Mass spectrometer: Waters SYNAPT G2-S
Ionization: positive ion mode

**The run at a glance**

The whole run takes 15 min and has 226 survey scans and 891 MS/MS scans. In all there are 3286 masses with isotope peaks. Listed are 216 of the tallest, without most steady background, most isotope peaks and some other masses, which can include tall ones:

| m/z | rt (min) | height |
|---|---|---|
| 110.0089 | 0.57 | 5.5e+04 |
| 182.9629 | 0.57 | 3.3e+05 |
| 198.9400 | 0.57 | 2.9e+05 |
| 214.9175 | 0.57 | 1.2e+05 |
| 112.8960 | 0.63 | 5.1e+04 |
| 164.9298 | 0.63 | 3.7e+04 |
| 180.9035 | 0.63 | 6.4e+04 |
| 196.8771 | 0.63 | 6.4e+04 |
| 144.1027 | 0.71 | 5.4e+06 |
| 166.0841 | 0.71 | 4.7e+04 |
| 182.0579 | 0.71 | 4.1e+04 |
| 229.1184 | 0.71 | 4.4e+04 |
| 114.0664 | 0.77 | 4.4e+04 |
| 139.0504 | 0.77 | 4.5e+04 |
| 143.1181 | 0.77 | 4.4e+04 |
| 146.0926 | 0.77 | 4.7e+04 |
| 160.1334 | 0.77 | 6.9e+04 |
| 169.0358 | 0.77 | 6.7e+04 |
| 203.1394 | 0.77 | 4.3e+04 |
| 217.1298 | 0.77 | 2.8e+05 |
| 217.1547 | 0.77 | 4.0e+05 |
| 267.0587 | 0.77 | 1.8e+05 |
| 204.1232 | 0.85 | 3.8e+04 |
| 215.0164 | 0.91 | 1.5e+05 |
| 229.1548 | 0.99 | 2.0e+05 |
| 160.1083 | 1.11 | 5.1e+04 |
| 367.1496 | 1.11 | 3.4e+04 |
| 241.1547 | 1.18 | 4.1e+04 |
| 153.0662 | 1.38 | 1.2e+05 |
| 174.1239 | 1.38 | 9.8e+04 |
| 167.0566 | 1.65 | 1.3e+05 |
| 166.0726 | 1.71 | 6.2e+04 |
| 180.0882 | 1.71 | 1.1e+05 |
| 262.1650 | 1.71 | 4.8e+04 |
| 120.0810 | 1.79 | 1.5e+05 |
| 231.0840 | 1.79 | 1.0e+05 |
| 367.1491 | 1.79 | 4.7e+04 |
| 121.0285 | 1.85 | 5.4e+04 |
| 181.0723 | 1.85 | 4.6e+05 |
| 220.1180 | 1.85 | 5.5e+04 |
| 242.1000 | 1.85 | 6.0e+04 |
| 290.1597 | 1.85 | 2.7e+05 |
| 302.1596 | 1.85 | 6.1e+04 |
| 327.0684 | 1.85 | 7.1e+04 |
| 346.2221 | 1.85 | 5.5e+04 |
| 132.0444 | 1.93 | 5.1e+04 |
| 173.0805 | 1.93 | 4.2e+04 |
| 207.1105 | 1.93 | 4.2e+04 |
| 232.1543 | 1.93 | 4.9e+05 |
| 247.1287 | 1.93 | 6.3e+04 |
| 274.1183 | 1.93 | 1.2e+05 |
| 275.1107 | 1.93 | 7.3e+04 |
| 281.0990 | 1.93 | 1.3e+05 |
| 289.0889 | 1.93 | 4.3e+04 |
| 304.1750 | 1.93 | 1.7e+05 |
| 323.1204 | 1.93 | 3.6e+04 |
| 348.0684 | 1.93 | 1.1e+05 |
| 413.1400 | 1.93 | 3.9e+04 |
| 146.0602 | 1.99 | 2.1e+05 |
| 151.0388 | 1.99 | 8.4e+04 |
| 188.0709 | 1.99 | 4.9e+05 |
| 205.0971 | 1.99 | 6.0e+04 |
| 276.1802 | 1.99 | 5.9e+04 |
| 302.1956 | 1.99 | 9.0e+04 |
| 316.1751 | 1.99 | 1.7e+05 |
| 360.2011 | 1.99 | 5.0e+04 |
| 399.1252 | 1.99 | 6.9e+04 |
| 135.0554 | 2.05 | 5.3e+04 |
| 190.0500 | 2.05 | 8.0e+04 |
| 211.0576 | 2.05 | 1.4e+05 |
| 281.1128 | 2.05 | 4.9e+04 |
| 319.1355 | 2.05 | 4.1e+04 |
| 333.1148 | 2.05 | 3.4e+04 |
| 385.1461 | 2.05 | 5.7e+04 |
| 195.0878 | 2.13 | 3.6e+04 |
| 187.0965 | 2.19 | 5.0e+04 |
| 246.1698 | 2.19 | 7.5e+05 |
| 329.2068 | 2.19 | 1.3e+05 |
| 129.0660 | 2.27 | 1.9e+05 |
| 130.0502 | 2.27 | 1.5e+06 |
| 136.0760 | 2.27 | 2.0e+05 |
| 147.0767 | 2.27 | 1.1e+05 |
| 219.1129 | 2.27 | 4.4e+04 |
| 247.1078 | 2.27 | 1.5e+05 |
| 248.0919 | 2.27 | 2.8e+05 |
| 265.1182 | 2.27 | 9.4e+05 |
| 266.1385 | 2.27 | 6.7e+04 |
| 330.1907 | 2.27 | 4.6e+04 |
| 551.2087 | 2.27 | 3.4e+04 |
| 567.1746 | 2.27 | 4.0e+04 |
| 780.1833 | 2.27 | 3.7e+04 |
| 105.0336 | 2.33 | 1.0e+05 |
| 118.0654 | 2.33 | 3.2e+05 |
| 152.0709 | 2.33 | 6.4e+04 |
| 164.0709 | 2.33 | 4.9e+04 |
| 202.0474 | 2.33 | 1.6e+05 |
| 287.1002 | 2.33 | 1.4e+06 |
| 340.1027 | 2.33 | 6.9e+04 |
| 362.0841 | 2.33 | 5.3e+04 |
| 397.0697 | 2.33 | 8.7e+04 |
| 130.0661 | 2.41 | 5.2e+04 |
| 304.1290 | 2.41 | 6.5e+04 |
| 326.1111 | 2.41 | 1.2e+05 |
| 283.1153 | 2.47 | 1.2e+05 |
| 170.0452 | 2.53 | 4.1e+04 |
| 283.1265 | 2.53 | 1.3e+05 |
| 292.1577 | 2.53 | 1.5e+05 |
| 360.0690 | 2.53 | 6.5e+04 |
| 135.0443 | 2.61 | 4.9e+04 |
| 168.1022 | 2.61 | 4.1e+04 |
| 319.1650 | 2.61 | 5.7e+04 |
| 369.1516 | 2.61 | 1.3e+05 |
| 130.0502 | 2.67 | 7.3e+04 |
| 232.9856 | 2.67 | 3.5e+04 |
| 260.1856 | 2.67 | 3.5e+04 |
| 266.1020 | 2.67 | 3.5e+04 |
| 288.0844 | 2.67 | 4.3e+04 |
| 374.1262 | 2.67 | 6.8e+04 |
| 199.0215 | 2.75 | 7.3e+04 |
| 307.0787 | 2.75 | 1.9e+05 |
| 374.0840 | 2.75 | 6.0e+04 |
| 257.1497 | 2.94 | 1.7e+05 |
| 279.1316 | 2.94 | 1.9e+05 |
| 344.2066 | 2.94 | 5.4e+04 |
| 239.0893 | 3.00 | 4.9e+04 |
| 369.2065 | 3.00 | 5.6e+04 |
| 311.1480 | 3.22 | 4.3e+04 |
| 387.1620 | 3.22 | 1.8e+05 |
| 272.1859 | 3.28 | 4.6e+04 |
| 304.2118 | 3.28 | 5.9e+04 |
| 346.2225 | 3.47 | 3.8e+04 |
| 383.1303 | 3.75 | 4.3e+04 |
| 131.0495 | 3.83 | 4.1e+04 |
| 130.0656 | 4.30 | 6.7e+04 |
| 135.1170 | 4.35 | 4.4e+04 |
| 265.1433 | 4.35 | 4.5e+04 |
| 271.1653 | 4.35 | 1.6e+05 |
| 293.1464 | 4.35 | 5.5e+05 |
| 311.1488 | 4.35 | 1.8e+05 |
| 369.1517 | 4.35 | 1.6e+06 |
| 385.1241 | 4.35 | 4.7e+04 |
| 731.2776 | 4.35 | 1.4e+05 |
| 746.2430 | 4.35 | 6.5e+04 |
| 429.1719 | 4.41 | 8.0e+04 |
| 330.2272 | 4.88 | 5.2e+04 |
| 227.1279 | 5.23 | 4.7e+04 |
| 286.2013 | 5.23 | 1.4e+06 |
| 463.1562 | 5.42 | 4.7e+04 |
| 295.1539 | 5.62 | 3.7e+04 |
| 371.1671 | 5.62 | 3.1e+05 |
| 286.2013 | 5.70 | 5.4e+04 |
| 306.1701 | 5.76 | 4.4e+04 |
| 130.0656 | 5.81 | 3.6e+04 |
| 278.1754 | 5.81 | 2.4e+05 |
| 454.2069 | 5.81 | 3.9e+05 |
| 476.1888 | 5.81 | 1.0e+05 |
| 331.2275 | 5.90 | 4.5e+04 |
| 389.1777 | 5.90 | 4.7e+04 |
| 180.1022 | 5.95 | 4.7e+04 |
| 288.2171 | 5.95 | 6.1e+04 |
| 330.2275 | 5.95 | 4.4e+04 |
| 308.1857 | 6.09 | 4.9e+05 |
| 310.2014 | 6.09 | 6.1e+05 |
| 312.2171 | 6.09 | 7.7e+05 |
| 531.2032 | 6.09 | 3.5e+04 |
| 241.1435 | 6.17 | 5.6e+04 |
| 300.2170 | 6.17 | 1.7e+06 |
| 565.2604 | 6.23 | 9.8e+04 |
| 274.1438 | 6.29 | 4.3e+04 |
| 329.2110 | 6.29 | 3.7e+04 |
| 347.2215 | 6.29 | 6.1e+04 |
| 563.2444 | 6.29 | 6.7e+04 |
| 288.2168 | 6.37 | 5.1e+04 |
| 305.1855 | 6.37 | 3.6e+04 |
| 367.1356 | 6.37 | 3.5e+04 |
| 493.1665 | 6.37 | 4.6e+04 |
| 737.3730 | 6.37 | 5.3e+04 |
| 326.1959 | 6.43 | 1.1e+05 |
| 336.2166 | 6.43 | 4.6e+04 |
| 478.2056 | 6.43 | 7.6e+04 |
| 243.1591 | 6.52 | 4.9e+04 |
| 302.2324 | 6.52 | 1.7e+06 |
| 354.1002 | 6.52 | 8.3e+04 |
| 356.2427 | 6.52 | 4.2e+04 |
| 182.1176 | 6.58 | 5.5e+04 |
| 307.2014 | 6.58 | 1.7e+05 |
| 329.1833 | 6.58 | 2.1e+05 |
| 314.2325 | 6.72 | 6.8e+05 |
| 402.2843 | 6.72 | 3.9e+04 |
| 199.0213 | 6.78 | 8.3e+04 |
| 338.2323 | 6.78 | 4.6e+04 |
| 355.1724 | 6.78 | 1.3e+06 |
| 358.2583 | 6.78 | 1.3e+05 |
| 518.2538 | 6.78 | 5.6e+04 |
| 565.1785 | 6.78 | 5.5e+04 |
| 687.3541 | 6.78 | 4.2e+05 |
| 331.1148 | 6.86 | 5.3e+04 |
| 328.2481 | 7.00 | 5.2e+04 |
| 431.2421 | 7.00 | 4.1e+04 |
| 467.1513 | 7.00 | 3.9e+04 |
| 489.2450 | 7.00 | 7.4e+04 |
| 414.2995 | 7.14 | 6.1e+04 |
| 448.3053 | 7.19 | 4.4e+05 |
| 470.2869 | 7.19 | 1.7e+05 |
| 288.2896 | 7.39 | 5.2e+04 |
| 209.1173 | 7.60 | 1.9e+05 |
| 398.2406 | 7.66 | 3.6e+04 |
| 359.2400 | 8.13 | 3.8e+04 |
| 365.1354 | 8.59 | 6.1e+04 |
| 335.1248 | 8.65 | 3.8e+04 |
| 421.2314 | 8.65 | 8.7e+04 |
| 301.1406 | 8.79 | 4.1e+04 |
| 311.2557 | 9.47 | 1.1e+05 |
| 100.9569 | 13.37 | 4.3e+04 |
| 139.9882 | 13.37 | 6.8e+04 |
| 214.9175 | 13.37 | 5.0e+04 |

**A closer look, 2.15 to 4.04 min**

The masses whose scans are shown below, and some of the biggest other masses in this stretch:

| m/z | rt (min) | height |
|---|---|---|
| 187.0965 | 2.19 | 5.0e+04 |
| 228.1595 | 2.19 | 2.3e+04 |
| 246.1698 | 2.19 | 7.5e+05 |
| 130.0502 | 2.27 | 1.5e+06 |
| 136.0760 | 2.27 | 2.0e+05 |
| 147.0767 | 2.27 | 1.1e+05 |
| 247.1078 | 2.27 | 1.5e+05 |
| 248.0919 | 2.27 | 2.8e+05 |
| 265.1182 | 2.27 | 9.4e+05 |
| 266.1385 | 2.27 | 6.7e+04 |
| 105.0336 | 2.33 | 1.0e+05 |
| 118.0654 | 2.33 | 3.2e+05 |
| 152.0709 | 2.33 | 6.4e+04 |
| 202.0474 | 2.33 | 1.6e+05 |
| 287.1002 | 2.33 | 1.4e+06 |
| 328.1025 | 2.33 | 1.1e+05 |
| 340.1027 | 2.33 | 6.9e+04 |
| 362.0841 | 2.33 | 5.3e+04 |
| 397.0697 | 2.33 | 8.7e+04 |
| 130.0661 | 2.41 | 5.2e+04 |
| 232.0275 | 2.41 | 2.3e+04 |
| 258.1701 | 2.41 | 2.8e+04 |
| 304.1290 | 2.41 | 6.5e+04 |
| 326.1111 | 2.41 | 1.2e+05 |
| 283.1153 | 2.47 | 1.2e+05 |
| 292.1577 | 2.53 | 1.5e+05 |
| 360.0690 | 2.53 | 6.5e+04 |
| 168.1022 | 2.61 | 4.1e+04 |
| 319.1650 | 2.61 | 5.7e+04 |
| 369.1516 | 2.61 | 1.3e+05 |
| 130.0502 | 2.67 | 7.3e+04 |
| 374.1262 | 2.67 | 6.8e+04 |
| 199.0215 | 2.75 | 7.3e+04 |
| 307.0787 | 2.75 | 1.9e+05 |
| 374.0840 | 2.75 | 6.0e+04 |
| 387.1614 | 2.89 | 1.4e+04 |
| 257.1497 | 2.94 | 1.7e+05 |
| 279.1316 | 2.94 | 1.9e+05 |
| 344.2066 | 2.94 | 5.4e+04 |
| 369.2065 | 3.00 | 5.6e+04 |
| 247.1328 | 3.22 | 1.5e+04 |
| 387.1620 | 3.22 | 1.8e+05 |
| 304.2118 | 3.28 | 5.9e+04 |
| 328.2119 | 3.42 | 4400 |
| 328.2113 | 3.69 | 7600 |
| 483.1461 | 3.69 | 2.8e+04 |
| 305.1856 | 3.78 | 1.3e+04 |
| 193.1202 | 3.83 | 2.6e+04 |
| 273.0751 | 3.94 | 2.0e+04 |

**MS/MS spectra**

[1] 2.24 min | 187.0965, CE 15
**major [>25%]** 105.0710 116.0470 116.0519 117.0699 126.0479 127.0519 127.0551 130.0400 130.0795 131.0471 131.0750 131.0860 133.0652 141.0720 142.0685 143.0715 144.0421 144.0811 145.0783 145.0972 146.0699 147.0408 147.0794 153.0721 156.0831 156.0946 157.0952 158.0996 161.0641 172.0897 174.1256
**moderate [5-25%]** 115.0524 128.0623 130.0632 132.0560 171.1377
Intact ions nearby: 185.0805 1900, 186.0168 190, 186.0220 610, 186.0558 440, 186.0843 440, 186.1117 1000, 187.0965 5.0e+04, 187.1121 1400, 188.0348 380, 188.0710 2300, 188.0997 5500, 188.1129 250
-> Best ion formula, uncertain: C9H15O4+. Possibly formed in the source. Some main peaks are unassigned, so the spectrum may be mixed.

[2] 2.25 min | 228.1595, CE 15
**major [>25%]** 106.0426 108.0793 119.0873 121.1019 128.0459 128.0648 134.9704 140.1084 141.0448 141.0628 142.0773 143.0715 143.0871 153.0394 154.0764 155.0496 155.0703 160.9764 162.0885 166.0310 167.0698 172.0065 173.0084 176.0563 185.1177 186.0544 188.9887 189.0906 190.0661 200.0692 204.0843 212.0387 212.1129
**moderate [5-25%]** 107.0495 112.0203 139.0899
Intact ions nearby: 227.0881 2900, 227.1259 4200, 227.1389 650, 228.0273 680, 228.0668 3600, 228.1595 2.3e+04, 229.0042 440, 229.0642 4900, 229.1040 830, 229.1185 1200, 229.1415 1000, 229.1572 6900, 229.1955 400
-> Best ion formula, uncertain: C12H22NO3+. Some main peaks are unassigned, so the spectrum may be mixed.

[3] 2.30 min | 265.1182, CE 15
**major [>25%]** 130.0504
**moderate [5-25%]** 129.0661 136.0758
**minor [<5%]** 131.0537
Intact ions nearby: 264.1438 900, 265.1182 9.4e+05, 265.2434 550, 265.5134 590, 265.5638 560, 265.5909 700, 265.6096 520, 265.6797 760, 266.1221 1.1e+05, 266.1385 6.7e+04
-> C13H16N2O4, seen as [M+H]+; assigned to Phenylacetylglutamine, NC(=O)CCC(NC(=O)Cc1ccccc1)C(=O)O.
Chance of each structure for C13H16N2O4 [M+H]+: Phenylacetylglutamine, NC(=O)CCC(NC(=O)Cc1ccccc1)C(=O)O 0.94; other 0.06
Fragment ions: 129.0661 C5H9N2O2+; 130.0504 C5H8NO3+ (*C(CCC(N)=O)C(=O)O); 136.0758 C8H10NO+ (*NC(=O)Cc1ccccc1)

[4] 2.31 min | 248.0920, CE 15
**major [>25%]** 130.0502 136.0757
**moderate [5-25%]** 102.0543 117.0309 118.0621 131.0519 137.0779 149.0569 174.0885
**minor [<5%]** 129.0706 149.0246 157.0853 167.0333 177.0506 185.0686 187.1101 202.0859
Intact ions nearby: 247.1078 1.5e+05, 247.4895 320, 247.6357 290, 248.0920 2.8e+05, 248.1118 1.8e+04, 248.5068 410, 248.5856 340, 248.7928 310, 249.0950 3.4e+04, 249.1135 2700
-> Best ion formula, uncertain: C13H14NO4+.
Chance of each structure for C13H15NO5 [M+H-H2O]+: N-Phenylacetylglutamic acid, O=C(O)CCC(NC(=O)Cc1ccccc1)C(=O)O 0.32; other 0.68
Fragment ions: 102.0543 C4H8NO2+; 129.0706 C10H9+; 130.0502 C5H8NO3+; 136.0757 C8H10NO+; 167.0333 C8H7O4+ loss of C5H7N; 202.0859 C12H12NO2+ loss of CH2O2

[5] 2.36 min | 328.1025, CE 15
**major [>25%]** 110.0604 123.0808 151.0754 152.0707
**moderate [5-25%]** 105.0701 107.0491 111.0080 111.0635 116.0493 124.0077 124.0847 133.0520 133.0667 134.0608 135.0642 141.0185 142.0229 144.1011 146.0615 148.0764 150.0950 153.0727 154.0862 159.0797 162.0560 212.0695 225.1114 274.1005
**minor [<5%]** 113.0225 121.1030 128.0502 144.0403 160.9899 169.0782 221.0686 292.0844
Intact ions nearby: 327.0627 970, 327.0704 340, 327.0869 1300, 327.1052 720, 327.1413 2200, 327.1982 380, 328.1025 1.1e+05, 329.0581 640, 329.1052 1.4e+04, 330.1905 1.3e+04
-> Likely formula C14H17NO8 ([M+H]+, ion C14H18NO8+).
Chance of each structure for C14H17NO8 [M+H]+: Acetaminophen glucuronide, CC(=O)Nc1ccc(OC2OC(C(=O)O)C(O)C(O)C2O)cc1 0.11; CC(=O)Nc1ccccc1OC1OC(C(=O)O)C(O)C(O)C1O 0.05; other 0.84
Fragment ions: 105.0701 C8H9+; 107.0491 C7H7O+; 110.0604 C6H8NO+; 111.0080 C5H3O3+; 113.0225 C5H5O3+; 116.0493 C8H6N+; 123.0808 C8H11O+; 128.0502 C9H6N+; 134.0608 C8H8NO+; 135.0642 C5H11O4+; 141.0185 C6H5O4+; 144.1011 C7H14NO2+; 146.0615 C9H8NO+; 148.0764 C9H10NO+; 151.0754 C9H11O2+; 152.0707 C8H10NO2+; 154.0862 C8H12NO2+; 159.0797 C11H11O+; 162.0560 C9H8NO2+; 212.0695 C13H10NO2+; 225.1114 C12H17O4+; 292.0844 C14H14NO6+ loss of 2 H2O

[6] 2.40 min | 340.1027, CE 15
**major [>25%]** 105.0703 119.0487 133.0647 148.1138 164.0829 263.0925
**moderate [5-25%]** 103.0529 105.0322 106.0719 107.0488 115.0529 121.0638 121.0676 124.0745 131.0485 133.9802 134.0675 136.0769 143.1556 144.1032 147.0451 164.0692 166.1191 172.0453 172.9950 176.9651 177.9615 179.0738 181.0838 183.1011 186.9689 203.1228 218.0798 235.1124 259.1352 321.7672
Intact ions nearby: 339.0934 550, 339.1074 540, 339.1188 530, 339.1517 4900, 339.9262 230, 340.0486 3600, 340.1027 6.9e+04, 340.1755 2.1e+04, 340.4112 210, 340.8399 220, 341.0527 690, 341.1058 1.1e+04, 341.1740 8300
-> Best ion formula, uncertain: C15H18NO8+. The call may need more than this one scan.
Fragment ions: 105.0322 C7H5O+; 105.0703 C8H9+; 107.0488 C7H7O+; 115.0529 C9H7+; 119.0487 C8H7O+; 121.0638 C8H9O+; 124.0745 C7H10NO+; 131.0485 C9H7O+; 133.0647 C9H9O+; 136.0769 C8H10NO+; 144.1032 C7H14NO2+; 147.0451 C9H7O2+; 172.0453 C3H10NO7+; 177.9615 C3NO8+; 183.1011 C10H15O3+; 218.0798 C12H12NO3+; 263.0925 C14H15O5+ loss of CH3NO3

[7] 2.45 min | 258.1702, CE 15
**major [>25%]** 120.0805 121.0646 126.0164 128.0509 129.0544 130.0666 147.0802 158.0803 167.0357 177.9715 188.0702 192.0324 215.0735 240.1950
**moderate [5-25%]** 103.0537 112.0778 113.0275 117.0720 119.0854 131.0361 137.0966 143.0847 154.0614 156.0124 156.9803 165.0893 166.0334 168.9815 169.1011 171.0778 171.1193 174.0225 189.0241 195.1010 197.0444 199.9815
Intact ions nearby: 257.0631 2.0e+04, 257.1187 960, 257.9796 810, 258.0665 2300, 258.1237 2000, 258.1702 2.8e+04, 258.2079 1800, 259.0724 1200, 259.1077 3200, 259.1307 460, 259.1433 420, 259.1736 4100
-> Best ion formula, uncertain: C13H24NO4+. Another ion of the same compound would help confirm this. Some main peaks are unassigned, so the spectrum may be mixed.

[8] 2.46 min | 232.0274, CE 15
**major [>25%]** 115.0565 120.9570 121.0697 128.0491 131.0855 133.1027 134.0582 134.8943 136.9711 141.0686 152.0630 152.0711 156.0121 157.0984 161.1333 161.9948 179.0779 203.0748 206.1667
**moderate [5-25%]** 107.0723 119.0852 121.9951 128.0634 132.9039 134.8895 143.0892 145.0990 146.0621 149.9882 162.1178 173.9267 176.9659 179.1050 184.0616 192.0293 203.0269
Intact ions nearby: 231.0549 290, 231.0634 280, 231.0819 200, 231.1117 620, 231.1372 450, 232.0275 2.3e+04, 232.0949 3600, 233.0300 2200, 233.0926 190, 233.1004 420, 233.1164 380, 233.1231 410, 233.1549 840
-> Losses from the precursor: SO3 to 152.0711.

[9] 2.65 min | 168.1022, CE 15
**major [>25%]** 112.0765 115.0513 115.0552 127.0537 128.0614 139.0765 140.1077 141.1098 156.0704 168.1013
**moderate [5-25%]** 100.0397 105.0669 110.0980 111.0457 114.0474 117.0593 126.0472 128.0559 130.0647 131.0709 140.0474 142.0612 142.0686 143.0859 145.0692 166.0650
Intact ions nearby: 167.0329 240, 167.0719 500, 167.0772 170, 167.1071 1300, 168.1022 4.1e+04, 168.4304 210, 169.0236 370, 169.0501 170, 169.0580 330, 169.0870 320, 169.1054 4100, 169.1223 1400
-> Best ion formula, uncertain: C9H14NO2+.

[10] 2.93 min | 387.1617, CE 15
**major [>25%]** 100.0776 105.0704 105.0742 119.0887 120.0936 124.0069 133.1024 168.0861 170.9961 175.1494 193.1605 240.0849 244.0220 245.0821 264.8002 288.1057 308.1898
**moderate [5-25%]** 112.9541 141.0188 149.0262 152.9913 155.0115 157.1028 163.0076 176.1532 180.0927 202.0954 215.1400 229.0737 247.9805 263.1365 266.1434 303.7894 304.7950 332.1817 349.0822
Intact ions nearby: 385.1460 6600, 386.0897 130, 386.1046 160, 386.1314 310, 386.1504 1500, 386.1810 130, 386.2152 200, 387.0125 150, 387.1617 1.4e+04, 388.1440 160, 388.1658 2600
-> Best ion formula, uncertain: C16H28NaO9+. Another ion of the same compound would help confirm this. Some main peaks are unassigned, so the spectrum may be mixed.

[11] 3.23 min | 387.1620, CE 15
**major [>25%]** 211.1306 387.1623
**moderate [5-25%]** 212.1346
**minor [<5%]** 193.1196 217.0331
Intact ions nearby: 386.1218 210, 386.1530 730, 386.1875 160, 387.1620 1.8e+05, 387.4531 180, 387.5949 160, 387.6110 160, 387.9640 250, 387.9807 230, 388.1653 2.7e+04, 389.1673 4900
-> Likely formula C16H28O9 ([M+Na]+, ion C16H28NaO9+).
Fragment ions: 211.1306 C10H20NaO3+; 387.1623 C16H28NaO9+ (precursor)

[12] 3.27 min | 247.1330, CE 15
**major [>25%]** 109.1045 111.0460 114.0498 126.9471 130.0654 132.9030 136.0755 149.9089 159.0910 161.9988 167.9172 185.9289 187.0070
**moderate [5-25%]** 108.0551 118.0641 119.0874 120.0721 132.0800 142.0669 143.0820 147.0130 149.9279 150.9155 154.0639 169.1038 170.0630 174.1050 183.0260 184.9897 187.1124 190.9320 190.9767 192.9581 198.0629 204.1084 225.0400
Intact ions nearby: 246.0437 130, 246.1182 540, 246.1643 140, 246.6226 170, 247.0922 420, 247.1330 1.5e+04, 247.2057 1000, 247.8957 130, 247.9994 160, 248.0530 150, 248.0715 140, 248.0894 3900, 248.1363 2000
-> Composition C15H19O3+; not identified further. A better scan would help confirm this. Some main peaks are unassigned, so the spectrum may be mixed.

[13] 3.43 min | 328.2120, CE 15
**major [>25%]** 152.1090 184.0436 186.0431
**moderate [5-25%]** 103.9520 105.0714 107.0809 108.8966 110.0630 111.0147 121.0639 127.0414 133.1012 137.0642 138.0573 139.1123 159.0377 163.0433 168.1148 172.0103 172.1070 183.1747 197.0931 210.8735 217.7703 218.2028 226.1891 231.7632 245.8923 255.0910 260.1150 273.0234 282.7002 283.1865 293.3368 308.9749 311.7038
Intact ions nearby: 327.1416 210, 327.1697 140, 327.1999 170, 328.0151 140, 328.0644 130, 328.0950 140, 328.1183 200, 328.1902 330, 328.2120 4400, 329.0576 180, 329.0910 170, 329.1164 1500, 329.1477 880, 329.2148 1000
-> Fragments with one fitting formula: 133.1012 C10H13+, 107.0809 C3H11N2O2+.

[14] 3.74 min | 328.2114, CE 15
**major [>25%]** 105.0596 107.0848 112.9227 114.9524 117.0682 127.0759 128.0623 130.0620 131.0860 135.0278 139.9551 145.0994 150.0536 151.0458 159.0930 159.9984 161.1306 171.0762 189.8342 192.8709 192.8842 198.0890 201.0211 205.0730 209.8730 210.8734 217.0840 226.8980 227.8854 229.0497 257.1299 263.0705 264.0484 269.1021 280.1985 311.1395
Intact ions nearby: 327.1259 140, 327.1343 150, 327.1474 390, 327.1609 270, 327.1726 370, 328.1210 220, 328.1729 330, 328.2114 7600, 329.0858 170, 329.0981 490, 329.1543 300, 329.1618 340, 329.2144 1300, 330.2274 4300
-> Best ion formula, uncertain: C17H30NO5+. Some main peaks are unassigned, so the spectrum may be mixed.

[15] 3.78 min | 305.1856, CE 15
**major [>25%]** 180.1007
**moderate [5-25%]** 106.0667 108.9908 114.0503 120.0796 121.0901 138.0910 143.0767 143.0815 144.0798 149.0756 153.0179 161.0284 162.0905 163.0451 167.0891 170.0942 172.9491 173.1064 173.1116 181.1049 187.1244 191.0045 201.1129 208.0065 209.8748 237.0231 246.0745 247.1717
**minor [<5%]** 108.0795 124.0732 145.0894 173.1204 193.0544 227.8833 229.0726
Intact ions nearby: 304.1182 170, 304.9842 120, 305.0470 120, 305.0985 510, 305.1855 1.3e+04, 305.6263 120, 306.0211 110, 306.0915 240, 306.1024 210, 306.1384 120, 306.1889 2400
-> Candidate ion formulas, none certain: C17H25N2O3+, score 0.23.

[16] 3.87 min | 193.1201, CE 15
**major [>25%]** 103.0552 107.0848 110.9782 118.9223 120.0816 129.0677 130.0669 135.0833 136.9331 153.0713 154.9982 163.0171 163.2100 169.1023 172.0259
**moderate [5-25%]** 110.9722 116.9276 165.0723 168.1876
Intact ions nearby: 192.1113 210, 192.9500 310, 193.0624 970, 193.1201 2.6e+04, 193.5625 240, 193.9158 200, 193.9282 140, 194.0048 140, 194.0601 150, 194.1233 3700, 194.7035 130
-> Best ion formula, uncertain: C7H17N2O4+. Possibly formed in the source. Some main peaks are unassigned, so the spectrum may be mixed.

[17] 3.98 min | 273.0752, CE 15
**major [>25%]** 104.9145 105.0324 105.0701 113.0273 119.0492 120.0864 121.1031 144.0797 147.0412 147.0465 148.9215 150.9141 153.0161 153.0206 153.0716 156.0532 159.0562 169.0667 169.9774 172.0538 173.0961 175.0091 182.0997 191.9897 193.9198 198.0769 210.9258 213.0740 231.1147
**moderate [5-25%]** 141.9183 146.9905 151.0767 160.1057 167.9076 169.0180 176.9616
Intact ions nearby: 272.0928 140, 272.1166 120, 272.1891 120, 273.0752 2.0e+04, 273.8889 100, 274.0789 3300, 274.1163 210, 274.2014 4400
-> Best ion formula, uncertain: C15H13O5+. Some main peaks are unassigned, so the spectrum may be mixed.

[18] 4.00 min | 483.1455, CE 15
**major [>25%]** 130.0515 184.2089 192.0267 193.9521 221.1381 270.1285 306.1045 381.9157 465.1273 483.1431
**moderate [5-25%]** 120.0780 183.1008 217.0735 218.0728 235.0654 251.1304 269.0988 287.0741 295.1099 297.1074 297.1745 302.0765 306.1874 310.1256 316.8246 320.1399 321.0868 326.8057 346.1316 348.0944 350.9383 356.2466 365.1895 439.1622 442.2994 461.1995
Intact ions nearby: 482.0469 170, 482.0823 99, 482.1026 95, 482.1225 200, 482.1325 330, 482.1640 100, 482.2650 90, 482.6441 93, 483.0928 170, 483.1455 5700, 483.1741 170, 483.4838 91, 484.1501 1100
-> Best ion formula, uncertain: C20H28NaO12+. A better scan would help confirm this.

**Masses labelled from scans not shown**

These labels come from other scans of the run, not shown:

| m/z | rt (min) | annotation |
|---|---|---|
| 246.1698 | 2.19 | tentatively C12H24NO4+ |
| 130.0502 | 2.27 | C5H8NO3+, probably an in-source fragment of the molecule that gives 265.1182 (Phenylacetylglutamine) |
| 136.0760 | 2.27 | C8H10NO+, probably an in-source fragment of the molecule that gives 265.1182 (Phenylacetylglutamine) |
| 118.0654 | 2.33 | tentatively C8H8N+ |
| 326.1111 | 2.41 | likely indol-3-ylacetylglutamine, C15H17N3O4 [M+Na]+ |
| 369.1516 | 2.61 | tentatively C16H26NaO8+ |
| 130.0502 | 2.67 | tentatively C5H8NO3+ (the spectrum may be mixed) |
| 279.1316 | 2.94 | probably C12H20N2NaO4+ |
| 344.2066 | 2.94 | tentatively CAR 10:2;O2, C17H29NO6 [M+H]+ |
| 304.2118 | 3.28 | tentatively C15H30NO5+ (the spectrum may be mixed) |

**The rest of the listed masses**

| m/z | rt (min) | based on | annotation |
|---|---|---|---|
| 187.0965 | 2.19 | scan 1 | tentatively C9H15O4+ (the spectrum may be mixed) |
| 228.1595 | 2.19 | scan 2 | tentatively C12H22NO3+ (the spectrum may be mixed) |
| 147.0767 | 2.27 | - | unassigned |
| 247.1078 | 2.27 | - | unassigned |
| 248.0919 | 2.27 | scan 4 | tentatively C13H14NO4+ |
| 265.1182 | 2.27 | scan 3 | Phenylacetylglutamine, C13H16N2O4 [M+H]+ |
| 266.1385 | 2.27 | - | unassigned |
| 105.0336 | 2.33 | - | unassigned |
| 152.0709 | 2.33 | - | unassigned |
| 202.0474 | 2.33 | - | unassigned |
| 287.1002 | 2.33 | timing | probably [M+Na]+ of the molecule that gives 265.1182 (Phenylacetylglutamine) |
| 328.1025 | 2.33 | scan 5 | probably C14H17NO8 [M+H]+ |
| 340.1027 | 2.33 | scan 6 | tentatively C15H18NO8+ |
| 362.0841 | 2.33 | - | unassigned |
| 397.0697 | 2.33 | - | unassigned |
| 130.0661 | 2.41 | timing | probably an in-source fragment of the molecule that gives 258.1701 (tentatively C13H24NO4+) |
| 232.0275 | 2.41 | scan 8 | unassigned |
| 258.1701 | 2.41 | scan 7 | tentatively C13H24NO4+ (the spectrum may be mixed) |
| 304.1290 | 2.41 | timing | probably [M+H]+ of the molecule that gives 326.1111 (likely indol-3-ylacetylglutamine) |
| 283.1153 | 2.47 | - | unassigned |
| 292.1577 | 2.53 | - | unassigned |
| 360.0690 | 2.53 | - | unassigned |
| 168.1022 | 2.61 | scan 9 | tentatively C9H14NO2+ |
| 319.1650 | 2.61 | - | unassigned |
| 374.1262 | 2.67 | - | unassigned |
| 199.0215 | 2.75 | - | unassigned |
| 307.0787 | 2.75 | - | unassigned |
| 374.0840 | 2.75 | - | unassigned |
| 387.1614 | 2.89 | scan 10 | tentatively C16H28NaO9+ (the spectrum may be mixed) |
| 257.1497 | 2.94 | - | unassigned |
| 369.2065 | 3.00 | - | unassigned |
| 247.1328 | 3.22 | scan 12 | probably C15H19O3+ (the spectrum may be mixed) |
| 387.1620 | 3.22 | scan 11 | probably C16H28O9 [M+Na]+ |
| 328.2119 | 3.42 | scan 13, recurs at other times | unassigned (perhaps background, or a peak's tail) |
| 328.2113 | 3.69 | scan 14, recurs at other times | tentatively C17H30NO5+ (the spectrum may be mixed) (perhaps background, or a peak's tail) |
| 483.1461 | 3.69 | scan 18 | tentatively C20H28NaO12+ |
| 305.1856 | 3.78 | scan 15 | unassigned |
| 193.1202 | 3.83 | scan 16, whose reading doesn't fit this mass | unassigned |
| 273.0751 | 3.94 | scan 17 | tentatively C15H13O5+ (the spectrum may be mixed) |

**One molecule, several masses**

- At 2.27 min, 4 masses probably come from one molecule, Phenylacetylglutamine (C13H16N2O4): 265.1182 [M+H]+, 287.1002 [M+Na]+, 130.0502 fragment and 136.0760 fragment.
- At 2.41 min, 2 masses probably come from one molecule, likely indol-3-ylacetylglutamine (C15H17N3O4): 326.1111 [M+Na]+ and 304.1290 [M+H]+.